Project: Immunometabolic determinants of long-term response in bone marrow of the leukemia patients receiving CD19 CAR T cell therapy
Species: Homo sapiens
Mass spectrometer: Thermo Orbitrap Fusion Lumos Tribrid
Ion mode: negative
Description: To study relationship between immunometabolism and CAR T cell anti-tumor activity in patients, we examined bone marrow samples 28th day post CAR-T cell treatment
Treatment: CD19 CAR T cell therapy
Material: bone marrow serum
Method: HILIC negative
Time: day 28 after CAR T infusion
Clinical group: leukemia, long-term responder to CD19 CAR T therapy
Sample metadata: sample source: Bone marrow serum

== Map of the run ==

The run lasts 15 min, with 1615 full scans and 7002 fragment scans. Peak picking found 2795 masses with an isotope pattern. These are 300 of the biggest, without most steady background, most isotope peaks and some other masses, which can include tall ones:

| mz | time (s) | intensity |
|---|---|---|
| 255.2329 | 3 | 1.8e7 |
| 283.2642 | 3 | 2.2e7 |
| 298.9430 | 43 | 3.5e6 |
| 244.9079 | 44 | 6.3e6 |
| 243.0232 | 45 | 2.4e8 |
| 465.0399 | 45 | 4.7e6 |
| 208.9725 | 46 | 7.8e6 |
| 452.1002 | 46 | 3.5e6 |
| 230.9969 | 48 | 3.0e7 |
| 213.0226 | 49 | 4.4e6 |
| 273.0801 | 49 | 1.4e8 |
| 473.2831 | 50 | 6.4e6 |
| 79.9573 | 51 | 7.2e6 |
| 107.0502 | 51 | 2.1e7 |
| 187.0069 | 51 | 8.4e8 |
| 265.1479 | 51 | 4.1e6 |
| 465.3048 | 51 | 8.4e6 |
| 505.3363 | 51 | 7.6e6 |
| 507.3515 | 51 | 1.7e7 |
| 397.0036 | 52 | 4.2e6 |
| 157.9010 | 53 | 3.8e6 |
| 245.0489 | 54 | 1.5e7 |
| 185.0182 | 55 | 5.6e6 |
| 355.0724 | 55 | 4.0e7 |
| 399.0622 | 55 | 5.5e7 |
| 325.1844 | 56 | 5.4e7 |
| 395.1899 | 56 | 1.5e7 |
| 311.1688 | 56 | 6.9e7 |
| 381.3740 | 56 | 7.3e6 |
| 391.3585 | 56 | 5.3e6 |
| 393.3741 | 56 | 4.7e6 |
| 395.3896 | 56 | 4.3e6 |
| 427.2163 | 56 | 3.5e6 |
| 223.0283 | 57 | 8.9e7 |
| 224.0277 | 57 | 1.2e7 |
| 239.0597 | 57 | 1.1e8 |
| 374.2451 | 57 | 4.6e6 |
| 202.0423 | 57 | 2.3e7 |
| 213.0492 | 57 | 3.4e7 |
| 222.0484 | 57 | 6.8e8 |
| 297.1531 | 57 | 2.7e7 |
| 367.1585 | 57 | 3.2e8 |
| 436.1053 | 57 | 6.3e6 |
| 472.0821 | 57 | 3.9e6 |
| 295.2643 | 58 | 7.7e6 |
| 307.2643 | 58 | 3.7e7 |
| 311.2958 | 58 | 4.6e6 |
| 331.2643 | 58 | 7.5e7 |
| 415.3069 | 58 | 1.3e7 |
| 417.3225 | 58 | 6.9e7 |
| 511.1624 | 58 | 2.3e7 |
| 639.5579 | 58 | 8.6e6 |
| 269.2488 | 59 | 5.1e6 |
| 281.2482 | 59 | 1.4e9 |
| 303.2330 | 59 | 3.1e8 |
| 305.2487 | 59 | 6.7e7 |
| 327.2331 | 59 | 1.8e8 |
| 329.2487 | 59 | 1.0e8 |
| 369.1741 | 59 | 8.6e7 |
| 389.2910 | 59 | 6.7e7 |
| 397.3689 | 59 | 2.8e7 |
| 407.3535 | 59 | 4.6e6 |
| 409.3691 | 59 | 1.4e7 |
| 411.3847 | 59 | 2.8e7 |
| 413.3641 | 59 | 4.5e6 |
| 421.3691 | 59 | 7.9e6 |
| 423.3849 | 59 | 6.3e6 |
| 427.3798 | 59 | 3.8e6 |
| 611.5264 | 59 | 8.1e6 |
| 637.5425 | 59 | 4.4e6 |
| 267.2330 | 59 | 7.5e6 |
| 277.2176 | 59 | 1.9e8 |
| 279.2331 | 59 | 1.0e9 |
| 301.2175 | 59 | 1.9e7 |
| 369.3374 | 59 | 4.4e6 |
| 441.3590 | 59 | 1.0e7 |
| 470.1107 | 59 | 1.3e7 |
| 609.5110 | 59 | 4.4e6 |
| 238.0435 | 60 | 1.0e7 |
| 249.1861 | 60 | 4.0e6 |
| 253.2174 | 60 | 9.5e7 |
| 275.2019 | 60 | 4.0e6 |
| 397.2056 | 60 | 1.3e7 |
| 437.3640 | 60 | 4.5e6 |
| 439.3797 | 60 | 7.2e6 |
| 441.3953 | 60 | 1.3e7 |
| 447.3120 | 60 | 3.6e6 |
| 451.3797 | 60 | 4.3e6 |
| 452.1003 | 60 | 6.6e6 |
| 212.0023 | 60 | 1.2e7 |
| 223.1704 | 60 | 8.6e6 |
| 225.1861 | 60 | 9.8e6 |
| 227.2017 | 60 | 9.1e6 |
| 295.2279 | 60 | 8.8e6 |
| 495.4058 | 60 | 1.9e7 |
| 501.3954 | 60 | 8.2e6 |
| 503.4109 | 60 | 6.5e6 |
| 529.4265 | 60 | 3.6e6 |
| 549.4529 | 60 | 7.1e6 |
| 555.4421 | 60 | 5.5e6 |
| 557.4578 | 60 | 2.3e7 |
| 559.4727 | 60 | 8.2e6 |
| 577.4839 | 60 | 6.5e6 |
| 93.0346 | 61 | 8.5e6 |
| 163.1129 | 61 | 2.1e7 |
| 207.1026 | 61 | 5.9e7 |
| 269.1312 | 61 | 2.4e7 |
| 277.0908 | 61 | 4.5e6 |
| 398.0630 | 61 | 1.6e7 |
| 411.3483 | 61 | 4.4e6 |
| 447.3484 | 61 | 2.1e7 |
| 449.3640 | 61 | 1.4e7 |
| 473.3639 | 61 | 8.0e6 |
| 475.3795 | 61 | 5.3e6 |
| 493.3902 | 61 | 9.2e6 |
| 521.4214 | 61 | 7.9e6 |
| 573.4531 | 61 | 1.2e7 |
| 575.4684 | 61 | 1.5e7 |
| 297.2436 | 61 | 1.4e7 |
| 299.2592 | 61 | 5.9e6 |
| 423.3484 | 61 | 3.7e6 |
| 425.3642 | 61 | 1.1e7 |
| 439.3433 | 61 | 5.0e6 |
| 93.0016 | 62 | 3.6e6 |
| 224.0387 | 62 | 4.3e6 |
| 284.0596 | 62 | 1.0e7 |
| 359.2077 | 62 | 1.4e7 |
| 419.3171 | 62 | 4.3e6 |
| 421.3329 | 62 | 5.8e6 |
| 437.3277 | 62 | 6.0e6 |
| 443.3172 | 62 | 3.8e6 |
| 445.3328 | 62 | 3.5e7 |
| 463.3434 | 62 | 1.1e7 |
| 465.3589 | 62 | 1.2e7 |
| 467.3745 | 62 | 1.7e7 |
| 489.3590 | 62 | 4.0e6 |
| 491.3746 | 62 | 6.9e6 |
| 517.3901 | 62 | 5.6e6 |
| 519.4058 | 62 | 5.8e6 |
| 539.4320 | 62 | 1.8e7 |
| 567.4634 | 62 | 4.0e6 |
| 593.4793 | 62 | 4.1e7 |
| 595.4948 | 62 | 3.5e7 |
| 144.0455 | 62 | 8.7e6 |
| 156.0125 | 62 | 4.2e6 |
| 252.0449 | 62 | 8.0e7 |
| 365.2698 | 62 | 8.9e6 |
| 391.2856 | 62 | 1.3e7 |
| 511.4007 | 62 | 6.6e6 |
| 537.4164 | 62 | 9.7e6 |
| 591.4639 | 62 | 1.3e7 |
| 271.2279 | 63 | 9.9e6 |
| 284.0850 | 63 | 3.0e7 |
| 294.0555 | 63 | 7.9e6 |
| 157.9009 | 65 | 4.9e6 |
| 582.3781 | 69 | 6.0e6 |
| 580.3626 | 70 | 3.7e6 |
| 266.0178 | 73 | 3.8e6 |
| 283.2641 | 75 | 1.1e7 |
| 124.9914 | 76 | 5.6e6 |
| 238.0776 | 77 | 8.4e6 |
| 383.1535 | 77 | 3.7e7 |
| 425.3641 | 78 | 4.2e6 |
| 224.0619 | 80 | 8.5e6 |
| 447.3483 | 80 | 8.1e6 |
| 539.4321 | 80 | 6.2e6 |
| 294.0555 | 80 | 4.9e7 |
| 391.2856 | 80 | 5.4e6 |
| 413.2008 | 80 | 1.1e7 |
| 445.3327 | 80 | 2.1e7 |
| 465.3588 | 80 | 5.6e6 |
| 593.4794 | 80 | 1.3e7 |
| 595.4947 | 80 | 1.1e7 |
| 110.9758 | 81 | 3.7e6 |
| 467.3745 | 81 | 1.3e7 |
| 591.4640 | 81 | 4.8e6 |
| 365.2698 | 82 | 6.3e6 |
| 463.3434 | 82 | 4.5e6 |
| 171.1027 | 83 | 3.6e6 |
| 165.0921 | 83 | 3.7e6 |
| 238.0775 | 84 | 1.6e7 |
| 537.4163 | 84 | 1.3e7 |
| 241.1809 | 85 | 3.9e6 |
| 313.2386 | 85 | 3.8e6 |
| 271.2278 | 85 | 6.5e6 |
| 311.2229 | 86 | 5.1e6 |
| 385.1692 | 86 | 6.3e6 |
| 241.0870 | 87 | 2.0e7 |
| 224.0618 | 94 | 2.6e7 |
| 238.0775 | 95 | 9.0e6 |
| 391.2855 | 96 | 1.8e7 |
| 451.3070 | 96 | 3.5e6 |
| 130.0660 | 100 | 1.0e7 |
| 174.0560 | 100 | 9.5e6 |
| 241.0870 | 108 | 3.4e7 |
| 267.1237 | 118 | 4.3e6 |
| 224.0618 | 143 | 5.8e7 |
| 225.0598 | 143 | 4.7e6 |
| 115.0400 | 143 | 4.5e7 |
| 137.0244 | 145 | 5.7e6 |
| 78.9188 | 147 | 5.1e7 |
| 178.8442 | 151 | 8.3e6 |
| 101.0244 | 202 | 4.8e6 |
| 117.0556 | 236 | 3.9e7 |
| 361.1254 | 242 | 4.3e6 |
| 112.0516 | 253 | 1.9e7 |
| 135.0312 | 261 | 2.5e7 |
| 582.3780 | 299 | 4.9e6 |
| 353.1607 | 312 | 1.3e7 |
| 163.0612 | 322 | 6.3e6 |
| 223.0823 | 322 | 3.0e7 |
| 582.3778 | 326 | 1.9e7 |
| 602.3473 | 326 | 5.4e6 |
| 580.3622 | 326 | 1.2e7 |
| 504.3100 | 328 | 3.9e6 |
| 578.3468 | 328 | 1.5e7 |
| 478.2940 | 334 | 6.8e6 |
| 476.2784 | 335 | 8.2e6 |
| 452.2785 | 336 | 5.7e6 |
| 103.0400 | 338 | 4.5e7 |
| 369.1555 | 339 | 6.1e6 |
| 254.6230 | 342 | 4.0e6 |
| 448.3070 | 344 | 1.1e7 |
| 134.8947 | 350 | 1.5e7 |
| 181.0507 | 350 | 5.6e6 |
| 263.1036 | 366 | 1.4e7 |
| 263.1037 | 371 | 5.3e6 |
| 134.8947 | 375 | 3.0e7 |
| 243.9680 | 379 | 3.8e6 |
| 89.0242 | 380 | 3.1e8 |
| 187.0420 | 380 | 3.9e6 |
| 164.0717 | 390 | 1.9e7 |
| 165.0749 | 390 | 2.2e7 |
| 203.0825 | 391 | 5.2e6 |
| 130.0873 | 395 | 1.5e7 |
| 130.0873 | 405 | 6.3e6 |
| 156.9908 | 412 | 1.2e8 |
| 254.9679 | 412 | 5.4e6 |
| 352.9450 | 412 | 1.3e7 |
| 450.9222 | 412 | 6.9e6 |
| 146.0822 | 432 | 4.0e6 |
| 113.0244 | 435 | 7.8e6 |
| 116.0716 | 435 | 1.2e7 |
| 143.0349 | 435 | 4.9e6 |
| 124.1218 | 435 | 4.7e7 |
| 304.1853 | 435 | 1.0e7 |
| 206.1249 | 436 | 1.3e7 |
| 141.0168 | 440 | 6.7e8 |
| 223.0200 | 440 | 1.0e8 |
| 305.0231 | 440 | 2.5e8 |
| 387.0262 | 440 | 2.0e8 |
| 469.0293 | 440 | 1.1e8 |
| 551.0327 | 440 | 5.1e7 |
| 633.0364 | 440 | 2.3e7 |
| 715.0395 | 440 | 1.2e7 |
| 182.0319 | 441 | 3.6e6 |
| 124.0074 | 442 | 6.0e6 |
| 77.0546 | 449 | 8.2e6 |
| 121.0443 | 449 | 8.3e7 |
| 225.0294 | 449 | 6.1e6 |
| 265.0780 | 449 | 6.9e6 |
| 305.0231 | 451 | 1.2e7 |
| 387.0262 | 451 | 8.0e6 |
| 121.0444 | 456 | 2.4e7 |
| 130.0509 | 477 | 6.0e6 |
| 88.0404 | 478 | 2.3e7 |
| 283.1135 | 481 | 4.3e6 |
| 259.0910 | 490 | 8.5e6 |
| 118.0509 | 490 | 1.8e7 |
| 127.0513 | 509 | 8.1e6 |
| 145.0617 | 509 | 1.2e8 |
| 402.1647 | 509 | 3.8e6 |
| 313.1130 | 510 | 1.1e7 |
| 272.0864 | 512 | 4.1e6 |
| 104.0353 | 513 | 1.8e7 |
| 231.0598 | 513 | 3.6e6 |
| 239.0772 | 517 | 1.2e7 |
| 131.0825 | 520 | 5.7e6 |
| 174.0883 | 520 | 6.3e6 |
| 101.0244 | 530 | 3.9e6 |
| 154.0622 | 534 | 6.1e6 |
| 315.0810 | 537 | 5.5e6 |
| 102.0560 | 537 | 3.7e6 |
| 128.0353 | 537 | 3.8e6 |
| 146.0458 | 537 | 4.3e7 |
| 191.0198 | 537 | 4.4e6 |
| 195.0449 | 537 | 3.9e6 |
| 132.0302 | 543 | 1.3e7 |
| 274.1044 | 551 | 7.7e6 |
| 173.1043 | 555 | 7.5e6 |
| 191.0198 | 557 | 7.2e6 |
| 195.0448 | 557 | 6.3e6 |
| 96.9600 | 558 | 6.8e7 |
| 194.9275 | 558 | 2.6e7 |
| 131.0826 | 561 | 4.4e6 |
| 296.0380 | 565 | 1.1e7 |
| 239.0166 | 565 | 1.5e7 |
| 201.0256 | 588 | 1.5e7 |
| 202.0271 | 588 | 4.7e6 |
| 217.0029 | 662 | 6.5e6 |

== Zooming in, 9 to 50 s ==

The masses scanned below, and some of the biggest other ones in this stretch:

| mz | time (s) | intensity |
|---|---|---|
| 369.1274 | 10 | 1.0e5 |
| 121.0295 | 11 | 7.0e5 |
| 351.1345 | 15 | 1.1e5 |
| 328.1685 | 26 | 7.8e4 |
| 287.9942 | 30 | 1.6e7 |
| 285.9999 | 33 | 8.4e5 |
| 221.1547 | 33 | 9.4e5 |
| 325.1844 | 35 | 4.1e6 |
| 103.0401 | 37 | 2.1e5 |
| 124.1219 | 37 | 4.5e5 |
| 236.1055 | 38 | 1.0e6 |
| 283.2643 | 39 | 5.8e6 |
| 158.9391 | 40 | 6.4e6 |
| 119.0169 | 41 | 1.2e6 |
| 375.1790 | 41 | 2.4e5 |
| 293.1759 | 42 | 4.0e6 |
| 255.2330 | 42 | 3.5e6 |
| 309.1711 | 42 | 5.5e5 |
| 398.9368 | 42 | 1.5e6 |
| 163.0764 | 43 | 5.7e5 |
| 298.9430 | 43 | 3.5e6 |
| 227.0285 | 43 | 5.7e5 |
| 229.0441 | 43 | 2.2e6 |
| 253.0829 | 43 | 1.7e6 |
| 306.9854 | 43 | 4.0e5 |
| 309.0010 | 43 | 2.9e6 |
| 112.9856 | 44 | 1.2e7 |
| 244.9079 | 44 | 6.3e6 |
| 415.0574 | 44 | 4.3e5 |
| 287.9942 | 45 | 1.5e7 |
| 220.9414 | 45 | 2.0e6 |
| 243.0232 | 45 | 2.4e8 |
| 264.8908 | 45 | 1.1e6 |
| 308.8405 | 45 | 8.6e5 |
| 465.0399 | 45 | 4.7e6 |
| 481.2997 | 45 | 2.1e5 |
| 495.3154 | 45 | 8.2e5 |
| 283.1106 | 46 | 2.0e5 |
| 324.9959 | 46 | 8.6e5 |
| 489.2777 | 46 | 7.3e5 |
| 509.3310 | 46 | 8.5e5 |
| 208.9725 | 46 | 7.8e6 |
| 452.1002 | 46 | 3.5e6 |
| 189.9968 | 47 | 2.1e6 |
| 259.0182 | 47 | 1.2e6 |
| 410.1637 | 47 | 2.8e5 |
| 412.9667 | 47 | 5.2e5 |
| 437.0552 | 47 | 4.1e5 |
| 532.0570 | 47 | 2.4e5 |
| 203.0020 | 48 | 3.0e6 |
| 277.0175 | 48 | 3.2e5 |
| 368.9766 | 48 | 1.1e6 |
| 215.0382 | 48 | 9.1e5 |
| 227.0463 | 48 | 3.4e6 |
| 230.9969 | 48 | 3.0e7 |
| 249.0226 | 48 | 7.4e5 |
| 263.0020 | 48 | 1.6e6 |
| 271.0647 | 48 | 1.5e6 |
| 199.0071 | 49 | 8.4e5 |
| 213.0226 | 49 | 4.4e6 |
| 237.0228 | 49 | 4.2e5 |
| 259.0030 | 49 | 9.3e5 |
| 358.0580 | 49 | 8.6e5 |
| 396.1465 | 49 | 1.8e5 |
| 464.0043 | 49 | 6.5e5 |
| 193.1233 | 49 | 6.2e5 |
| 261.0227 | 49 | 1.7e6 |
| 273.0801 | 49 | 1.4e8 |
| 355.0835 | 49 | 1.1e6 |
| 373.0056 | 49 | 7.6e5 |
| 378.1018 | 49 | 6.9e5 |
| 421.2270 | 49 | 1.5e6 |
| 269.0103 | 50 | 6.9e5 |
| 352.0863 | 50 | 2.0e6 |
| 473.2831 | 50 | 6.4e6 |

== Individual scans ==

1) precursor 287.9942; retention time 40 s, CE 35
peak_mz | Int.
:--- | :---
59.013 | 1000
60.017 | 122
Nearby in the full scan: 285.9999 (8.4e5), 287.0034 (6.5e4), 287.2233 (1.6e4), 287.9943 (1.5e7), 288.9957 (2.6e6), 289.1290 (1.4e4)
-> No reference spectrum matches. Tentative formulas, best first: C8H8N3O5P2-, score 0.12. Low-mass fragments fit 59.013 C2H3O2-.

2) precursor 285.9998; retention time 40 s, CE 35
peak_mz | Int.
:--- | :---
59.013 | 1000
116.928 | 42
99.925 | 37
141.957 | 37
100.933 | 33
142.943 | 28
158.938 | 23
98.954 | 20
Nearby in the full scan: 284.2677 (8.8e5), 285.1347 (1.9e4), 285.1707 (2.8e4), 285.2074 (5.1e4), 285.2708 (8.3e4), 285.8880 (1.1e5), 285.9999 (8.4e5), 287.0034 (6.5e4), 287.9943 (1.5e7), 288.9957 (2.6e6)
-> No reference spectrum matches. Tentative formulas, best first: C5H10N3O7P2-, score 0.09. Low-mass fragments fit 59.013 C2H3O2-.

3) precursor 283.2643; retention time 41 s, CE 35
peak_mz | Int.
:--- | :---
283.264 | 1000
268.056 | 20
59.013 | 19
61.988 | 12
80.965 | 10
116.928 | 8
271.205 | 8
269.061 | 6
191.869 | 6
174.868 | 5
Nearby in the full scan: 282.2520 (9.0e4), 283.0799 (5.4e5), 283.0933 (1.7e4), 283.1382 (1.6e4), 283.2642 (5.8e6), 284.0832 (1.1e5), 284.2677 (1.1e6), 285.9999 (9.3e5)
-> Best ion formula, uncertain: C18H35O2-.

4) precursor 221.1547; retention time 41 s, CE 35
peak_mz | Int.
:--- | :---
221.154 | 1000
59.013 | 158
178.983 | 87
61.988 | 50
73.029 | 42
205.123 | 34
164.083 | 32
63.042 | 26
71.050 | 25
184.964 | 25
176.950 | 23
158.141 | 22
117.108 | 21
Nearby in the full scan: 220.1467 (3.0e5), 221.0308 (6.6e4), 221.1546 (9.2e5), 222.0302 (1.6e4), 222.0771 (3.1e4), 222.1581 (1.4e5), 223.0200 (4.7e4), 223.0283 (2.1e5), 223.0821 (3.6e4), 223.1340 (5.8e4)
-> The ion is C14H21O2-. A better scan would help confirm this. (p = 0.98).
Peaks: 221.154 C14H21O2- (precursor) | 205.123 C13H17O2- (CH4 lost) | 164.083 C10H12O2-• | 73.029 C3H5O2- | 71.050 C4H7O- | 59.013 C2H3O2-

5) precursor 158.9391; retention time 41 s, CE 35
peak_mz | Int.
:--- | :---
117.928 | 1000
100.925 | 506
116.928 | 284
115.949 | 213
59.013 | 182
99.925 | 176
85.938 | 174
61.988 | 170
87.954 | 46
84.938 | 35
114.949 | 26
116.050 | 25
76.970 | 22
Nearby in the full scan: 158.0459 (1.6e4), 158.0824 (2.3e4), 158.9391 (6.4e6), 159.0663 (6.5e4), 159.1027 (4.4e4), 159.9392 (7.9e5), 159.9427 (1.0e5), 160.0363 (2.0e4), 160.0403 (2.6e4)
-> Reads as inorganic or metal-containing ion. (p = 0.80)

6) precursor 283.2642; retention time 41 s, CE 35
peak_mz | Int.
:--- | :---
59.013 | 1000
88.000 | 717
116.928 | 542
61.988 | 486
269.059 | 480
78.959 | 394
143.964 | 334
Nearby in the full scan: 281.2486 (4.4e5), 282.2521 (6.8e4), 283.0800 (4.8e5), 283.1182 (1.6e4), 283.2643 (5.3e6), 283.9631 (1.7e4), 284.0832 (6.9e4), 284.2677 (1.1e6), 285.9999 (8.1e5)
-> The ion is C18H35O2-. Much of the strong signal is not assigned to this ion.

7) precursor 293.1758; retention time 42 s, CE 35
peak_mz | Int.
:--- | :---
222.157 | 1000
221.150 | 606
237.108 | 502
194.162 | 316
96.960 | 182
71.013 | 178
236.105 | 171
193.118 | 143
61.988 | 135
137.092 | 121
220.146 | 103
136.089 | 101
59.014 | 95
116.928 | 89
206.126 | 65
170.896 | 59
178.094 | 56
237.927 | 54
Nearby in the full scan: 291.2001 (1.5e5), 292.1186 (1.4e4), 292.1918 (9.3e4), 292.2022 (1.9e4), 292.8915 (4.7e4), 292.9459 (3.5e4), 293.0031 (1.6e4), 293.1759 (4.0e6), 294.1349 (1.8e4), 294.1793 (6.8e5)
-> Best ion formula, uncertain: C17H25O4-. Much of the strong signal is not assigned to this ion.

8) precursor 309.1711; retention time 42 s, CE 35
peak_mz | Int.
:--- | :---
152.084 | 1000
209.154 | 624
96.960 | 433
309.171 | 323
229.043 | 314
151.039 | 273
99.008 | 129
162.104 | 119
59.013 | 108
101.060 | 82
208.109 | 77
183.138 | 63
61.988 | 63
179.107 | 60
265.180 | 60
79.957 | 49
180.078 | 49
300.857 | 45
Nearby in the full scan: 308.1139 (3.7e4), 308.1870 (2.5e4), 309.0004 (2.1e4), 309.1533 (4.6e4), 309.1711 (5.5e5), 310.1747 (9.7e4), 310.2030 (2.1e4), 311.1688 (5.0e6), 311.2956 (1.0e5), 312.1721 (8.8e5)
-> C17H25O5-; most likely C17H26O5 as [M-H]-. No structure assigned. (p = 0.73).
Peaks: 309.171 C17H25O5- (precursor) | 265.180 C16H25O3- (CO2 lost) | 209.154 C13H21O2- | 183.138 C11H19O2- | 179.107 C11H15O2- | 162.104 C11H14O-• | 152.084 C9H12O2-• | 151.039 C8H7O3- | 101.060 C5H9O2- | 99.008 C4H3O3- | 59.013 C2H3O2-

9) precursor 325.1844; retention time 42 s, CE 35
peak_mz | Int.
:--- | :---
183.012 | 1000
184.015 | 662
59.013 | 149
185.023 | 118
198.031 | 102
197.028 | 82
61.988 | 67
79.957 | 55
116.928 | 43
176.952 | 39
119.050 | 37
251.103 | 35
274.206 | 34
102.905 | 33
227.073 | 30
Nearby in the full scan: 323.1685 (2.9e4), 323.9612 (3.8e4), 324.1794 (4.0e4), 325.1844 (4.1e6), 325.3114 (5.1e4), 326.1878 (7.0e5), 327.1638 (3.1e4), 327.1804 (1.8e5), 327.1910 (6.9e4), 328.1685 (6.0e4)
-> C18H29O3S-; most likely C18H30O3S as [M-H]-. No structure assigned. (p = 0.92). Likely class: Benzene and substituted derivatives. A better scan would help confirm this.
Peaks: 197.028 C9H9O3S- | 183.012 C8H7O3S- | 59.013 C2H3O2-
Possible structures for C18H30O3S [M-H]- (probability): 4-dodecan-3-ylbenzenesulfonic acid, CCCCCCCCCC(CC)c1ccc(S(=O)(=O)O)cc1: 7% | Dodecylbenzenesulfonic acid, CCCCCCCCCCCCc1ccc(S(=O)(=O)O)cc1: 6% | 4-dodecan-2-ylbenzenesulfonic acid, CCCCCCCCCCC(C)c1ccc(S(=O)(=O)O)cc1: 5% | not listed: 82%

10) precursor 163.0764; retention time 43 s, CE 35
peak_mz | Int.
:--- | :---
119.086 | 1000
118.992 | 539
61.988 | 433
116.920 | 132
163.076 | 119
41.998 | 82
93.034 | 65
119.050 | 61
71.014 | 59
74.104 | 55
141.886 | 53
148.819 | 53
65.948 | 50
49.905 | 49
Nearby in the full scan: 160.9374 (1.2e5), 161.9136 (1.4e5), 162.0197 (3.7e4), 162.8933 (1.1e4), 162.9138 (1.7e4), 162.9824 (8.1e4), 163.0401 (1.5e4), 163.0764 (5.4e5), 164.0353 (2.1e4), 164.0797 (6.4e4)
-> The ion is C10H11O2-.

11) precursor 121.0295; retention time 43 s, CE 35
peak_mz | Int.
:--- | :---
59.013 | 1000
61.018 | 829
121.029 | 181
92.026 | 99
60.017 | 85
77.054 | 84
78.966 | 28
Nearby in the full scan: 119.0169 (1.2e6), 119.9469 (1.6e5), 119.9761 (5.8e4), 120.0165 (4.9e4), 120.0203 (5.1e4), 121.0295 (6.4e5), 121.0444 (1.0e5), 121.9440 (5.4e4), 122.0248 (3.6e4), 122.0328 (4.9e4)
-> C7H5O2-; most likely C7H6O2 as [M-H]-. No structure assigned.

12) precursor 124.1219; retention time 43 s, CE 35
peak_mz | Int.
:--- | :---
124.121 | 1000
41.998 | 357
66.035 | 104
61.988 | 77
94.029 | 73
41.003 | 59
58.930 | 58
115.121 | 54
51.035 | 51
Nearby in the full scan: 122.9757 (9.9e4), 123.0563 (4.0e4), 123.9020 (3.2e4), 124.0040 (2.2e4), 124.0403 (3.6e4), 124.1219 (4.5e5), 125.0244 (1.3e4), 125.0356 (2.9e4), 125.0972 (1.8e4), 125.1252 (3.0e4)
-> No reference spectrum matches. Formula: undetermined.

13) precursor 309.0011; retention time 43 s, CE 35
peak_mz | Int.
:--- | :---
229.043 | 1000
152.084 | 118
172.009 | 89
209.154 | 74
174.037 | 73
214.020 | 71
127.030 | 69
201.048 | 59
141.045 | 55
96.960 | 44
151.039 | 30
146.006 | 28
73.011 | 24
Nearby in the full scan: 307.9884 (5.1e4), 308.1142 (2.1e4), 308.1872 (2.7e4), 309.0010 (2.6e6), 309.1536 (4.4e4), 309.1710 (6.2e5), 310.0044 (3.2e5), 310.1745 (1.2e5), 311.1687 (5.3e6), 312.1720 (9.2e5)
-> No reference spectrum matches. Tentative formulas, best first: C12H9N2O4S2-, score 0.82. The first would be C12H10N2O4S2 as [M-H]-. Assuming C12H9N2O4S2-: fragment formulas: 229.043 C12H9N2OS-, 201.048 C11H9N2S-, 174.037 C10H8NS-, 141.045 C9H5N2-, 96.960 HO4S-. Losses from the precursor: SO3 to 229.043.

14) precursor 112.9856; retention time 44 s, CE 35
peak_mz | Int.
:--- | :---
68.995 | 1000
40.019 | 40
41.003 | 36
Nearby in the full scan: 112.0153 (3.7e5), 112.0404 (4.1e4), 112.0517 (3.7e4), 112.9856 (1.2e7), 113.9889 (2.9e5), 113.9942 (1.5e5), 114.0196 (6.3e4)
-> Tentatively Trifluoroacetic acid, O=C(O)C(F)(F)F or a related isomer (C2HF3O2, [M-H]-). (p = 0.52). Likely class: Carboxylic acids and derivatives.
Peaks: 68.995 CF3- (CO2 lost)
Possible structures for C2HF3O2 [M-H]- (probability): Trifluoroacetic acid, O=C(O)C(F)(F)F: 49% | not listed: 51%

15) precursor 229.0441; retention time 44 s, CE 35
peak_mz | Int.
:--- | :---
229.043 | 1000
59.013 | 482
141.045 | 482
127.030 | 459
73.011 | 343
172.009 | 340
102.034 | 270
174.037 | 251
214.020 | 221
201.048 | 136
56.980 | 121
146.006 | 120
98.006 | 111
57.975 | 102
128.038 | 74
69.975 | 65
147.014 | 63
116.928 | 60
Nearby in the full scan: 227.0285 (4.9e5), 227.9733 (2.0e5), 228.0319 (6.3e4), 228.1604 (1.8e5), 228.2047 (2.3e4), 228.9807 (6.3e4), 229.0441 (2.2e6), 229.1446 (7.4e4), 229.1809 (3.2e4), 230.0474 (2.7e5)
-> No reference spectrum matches. Formula: undetermined. Losses from the precursor: CO to 201.048. Low-mass fragments fit 141.045 C9H5N2-, 102.034 C7H4N-, 59.013 C2H3O2-.

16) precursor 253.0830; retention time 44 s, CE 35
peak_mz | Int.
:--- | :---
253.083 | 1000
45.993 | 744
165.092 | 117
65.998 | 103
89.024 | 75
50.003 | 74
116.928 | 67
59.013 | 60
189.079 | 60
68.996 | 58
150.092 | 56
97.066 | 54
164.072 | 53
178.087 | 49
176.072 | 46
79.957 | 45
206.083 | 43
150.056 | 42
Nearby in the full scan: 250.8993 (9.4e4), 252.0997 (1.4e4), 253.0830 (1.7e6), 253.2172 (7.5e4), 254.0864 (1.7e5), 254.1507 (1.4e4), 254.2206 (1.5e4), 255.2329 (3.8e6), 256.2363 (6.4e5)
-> C11H13N2O5-; most likely C11H14N2O5 as [M-H]-. No structure assigned. (p = 0.95).
Peaks: 253.083 C11H13N2O5- (precursor) | 178.087 C10H12NO2- (CHNO3 lost) | 176.072 C10H10NO2- (CH3NO3 lost) | 165.092 C10H13O2- (CN2O3 lost) | 164.072 C9H10NO2- (C2H3NO3 lost) | 150.092 C9H12NO- | 150.056 C8H8NO2- | 97.066 C6H9O- | 89.024 C3H5O3- | 65.998 C3NO- | 59.013 C2H3O2- | 50.003 C3N-

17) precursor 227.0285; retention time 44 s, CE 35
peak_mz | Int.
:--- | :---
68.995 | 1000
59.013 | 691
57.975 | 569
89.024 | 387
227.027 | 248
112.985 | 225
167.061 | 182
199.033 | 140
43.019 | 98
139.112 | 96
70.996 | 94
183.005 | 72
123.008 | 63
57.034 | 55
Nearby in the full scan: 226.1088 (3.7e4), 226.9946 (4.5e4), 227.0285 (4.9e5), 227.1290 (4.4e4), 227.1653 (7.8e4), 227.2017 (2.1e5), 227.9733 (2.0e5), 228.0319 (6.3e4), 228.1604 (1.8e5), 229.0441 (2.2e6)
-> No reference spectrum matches. Formula: undetermined. Losses from the precursor: CO to 199.033. Low-mass fragments fit 89.024 C3H5O3-, 59.013 C2H3O2-, 43.019 C2H3O-.

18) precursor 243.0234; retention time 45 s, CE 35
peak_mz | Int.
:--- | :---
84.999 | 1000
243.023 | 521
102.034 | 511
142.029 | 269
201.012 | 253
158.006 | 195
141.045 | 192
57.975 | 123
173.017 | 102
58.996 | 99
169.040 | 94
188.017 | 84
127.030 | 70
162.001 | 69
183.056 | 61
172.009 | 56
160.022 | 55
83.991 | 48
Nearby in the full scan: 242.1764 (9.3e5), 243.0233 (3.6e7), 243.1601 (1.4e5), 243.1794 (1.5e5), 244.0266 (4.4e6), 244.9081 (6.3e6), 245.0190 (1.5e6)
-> C12H7N2O2S-; most likely C12H8N2O2S as [M-H]-. No structure assigned. (p = 0.82).
Peaks: 243.023 C12H7N2O2S- (precursor) | 188.017 C10H6NOS- (C2HNO lost) | 183.056 C11H7N2O- (COS lost) | 173.017 C9H5N2S- (C3H2O2 lost) | 160.022 C9H6NS- (C3HNO2 lost) | 141.045 C9H5N2- | 102.034 C7H4N- | 83.991 C3H2NS- | 57.975 CNS-

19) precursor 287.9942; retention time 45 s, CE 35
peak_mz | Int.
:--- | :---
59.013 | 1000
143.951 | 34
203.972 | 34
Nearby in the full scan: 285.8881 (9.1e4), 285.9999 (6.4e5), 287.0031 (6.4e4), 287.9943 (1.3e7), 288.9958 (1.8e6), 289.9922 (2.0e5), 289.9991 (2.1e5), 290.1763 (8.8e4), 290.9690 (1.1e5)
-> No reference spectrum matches. Tentative formulas, best first: C8H8N3O5P2-, score 0.48. Low-mass fragments fit 59.013 C2H3O2-.

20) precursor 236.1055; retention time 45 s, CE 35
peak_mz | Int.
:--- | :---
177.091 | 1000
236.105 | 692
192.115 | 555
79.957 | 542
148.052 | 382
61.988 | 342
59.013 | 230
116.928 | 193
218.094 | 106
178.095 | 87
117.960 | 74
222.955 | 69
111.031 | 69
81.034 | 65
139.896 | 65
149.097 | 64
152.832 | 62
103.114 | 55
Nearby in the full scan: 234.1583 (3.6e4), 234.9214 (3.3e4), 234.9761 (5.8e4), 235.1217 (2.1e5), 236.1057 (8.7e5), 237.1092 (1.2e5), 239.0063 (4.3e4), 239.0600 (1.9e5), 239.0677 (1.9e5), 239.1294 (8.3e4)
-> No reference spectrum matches. Formula: undetermined. Losses from the precursor: H2O to 218.094, CO2 to 192.115. Low-mass fragments fit 81.034 C5H5O-, 59.013 C2H3O2-.

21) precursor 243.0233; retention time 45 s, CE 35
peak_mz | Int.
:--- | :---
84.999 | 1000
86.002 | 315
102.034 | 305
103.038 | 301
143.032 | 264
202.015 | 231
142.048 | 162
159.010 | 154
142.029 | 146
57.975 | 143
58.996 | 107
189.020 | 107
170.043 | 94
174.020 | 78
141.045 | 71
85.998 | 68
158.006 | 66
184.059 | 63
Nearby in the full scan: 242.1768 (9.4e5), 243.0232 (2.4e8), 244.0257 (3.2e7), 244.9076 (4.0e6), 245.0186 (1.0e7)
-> Best ion formula, uncertain: C12H7N2O2S-. A better scan would help confirm this.

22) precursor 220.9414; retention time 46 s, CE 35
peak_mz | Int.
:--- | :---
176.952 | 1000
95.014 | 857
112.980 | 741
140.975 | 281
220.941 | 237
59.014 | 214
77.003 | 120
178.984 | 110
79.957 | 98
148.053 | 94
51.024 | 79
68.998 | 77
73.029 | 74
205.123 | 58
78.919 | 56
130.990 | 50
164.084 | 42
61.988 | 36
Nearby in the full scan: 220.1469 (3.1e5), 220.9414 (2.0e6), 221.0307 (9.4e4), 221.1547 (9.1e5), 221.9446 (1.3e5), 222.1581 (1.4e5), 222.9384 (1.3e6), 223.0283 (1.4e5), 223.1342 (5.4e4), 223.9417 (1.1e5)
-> C7H3Cl2O4-; most likely C7H4Cl2O4 as [M-H]-. No structure assigned. (p = 0.99). Likely class: Benzene and substituted derivatives.
Peaks: 220.941 C7H3Cl2O4- (precursor) | 176.952 C6H3Cl2O2- (CO2 lost) | 112.980 C5H2ClO- | 95.014 C5H3O2- | 68.998 C3HO2- | 51.024 C4H3-
Possible structures for C7H4Cl2O4 [M-H]- (probability): 3,5-dichloro-2,6-dihydroxybenzoic acid, O=C(O)c1c(O)c(Cl)cc(Cl)c1O: 20% | 3,5-dichloro-2,4-dihydroxybenzoic acid, O=C(O)c1cc(Cl)c(O)c(Cl)c1O: 7% | 3,4-dichloro-2,5-dihydroxybenzoic acid, O=C(O)c1cc(O)c(Cl)c(Cl)c1O: 4% | not listed: 69%

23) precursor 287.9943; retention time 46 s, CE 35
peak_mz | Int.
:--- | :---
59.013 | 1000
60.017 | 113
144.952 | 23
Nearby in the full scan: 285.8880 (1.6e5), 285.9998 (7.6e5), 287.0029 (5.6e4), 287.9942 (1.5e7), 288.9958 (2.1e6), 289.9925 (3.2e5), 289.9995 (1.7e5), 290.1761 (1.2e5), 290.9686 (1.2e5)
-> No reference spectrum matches. Tentative formulas, best first: C8H8N3O5P2-, score 0.42. Low-mass fragments fit 59.013 C2H3O2-.

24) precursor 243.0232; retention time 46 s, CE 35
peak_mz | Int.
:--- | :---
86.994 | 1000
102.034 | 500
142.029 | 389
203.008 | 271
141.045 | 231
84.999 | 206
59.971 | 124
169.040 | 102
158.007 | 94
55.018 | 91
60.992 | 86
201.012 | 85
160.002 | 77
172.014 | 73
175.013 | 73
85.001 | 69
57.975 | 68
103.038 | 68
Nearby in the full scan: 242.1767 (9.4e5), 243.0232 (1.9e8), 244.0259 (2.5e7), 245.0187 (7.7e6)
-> Best ion formula, uncertain: C12H7N2O2S-. A better scan would help confirm this.

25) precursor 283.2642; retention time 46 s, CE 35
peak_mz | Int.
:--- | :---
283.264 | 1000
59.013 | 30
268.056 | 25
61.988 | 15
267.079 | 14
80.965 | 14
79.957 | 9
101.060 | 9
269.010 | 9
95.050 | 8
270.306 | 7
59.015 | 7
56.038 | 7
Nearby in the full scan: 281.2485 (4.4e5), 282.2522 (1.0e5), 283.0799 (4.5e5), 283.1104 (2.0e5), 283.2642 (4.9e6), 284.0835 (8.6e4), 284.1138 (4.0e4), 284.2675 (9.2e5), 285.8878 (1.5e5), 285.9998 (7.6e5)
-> The ion is C18H35O2-.

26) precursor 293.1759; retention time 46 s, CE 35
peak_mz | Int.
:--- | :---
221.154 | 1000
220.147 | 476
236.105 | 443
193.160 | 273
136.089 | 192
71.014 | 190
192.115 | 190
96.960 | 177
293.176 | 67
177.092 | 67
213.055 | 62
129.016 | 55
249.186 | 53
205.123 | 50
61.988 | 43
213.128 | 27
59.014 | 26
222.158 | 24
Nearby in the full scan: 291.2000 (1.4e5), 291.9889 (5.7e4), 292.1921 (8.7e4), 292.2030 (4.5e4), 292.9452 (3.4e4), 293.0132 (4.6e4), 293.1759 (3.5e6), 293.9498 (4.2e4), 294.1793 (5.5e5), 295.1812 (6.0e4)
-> [M-H]- of C17H26O4; probably CC(C)(C)C1=CC(O)(CCC(=O)O)C=C(C(C)(C)C)C1=O or a near isomer. (p = 0.83).
Peaks: 293.176 C17H25O4- (precursor) | 236.105 C13H16O4-• | 221.154 C14H21O2- (C3H4O2 lost) | 220.147 C14H20O2-• | 205.123 C13H17O2- (C4H8O2 lost) | 193.160 C13H21O- | 192.115 C12H16O2-• | 177.092 C11H13O2- | 136.089 C9H12O-• | 71.014 C3H3O2-
Possible structures for C17H26O4 [M-H]- (probability): CC(C)(C)C1=CC(O)(CCC(=O)O)C=C(C(C)(C)C)C1=O: 48% | not listed: 52%

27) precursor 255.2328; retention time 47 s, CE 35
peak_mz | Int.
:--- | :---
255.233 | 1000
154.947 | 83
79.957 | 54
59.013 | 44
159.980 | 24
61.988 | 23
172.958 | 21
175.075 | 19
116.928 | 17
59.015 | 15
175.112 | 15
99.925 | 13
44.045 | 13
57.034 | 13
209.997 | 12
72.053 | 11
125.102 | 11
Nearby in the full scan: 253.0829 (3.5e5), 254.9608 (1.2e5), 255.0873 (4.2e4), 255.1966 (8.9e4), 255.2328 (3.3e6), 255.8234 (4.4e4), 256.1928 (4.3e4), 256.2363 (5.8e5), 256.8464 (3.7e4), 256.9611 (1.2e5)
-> The ion is C16H31O2-.

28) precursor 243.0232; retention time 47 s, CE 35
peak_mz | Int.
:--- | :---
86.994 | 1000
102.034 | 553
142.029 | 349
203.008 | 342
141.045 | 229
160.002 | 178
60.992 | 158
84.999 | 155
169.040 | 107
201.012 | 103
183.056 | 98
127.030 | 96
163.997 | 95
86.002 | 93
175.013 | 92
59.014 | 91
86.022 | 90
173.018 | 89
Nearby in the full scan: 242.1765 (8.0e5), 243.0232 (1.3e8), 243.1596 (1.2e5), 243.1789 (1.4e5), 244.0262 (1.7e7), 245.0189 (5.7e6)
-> Best ion formula, uncertain: C12H7N2O2S-. A better scan would help confirm this. Much of the strong signal is not assigned to this ion.

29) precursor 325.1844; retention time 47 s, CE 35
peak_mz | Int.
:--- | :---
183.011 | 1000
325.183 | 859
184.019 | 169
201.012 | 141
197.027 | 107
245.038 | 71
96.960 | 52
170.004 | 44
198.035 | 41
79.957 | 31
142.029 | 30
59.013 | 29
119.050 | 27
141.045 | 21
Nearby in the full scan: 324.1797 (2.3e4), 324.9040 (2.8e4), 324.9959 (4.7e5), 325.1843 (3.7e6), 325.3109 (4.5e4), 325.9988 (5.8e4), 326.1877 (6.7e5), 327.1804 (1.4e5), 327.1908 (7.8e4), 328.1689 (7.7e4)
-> Tentatively 4-dodecan-6-ylbenzenesulfonic acid, CCCCCCC(CCCCC)c1ccc(S(=O)(=O)O)cc1 or a related isomer (C18H30O3S, [M-H]-). (p = 0.52). Likely class: Benzene and substituted derivatives.
Peaks: 325.183 C18H29O3S- (precursor) | 197.027 C9H9O3S- | 184.019 C8H8O3S-• | 183.011 C8H7O3S-

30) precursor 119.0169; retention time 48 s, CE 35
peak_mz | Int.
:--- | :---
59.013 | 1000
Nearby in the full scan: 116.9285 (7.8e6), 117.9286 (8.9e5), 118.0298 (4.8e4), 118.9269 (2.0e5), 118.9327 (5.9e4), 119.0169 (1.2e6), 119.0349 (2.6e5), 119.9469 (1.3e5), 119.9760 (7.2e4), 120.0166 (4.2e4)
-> Best ion formula, uncertain: C4H7O2S-. This ion alone may not settle the call. (p = 0.73).
Peaks: 59.013 C2H3O2- (C2H4S lost)

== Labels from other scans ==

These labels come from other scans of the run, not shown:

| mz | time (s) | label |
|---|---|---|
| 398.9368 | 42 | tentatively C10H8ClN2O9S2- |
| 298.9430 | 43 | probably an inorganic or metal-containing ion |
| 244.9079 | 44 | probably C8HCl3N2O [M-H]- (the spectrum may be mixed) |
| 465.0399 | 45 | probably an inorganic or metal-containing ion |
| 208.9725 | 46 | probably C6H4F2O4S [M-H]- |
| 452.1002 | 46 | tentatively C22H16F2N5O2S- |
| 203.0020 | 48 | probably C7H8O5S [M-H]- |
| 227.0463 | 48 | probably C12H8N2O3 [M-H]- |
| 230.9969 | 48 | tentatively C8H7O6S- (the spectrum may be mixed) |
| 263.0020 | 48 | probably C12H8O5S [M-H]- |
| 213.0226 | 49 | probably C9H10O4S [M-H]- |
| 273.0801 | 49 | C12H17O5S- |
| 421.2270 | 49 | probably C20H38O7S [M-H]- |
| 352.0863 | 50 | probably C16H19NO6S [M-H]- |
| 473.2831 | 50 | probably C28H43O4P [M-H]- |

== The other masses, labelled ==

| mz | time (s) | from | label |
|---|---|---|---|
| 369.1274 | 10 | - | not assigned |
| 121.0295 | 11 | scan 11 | probably C7H6O2 [M-H]- |
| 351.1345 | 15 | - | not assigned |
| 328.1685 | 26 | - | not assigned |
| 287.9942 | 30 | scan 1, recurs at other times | not assigned (perhaps background, or a peak's tail) |
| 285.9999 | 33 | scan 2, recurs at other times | not assigned (perhaps background, or a peak's tail) |
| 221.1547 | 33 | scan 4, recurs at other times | probably C14H21O2- (perhaps background, or a peak's tail) |
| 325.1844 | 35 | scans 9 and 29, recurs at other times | tentatively 4-dodecan-6-ylbenzenesulfonic acid or an isomer, C18H30O3S [M-H]-, usually a lab contaminant (perhaps background, or a peak's tail) |
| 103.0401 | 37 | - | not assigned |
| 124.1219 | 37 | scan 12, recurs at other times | not assigned (perhaps background, or a peak's tail) |
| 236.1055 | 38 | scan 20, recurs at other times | not assigned (perhaps background, or a peak's tail) |
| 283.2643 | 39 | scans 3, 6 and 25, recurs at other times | tentatively C18H35O2- (perhaps background, or a peak's tail) |
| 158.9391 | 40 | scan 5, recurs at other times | probably an inorganic or metal-containing ion (perhaps background, or a peak's tail) |
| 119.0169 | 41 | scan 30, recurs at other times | tentatively C4H7O2S- (perhaps background, or a peak's tail) |
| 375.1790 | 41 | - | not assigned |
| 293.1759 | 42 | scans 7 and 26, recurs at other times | likely CC(C)(C)C1=CC(O)(CCC(=O)O)C=C(C(C)(C)C)C1=O or an isomer, C17H26O4 [M-H]-, usually a lab contaminant (perhaps background, or a peak's tail) |
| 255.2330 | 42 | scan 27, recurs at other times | probably C16H31O2- (perhaps background, or a peak's tail) |
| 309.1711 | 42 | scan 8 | probably C17H26O5 [M-H]- |
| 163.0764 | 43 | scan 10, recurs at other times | probably C10H11O2- (perhaps background, or a peak's tail) |
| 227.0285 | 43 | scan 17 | not assigned |
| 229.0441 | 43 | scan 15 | not assigned |
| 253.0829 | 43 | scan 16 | probably C11H14N2O5 [M-H]- |
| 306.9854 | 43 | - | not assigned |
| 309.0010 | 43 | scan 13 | not assigned |
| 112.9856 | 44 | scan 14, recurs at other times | tentatively Trifluoroacetic acid or an isomer, C2HF3O2 [M-H]-, usually a lab contaminant (perhaps background, or a peak's tail) |
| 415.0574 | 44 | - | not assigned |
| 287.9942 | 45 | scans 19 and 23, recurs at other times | not assigned (perhaps background, or a peak's tail) |
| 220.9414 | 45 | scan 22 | probably C7H4Cl2O4 [M-H]- |
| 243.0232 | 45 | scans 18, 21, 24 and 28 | probably C12H8N2O2S [M-H]- |
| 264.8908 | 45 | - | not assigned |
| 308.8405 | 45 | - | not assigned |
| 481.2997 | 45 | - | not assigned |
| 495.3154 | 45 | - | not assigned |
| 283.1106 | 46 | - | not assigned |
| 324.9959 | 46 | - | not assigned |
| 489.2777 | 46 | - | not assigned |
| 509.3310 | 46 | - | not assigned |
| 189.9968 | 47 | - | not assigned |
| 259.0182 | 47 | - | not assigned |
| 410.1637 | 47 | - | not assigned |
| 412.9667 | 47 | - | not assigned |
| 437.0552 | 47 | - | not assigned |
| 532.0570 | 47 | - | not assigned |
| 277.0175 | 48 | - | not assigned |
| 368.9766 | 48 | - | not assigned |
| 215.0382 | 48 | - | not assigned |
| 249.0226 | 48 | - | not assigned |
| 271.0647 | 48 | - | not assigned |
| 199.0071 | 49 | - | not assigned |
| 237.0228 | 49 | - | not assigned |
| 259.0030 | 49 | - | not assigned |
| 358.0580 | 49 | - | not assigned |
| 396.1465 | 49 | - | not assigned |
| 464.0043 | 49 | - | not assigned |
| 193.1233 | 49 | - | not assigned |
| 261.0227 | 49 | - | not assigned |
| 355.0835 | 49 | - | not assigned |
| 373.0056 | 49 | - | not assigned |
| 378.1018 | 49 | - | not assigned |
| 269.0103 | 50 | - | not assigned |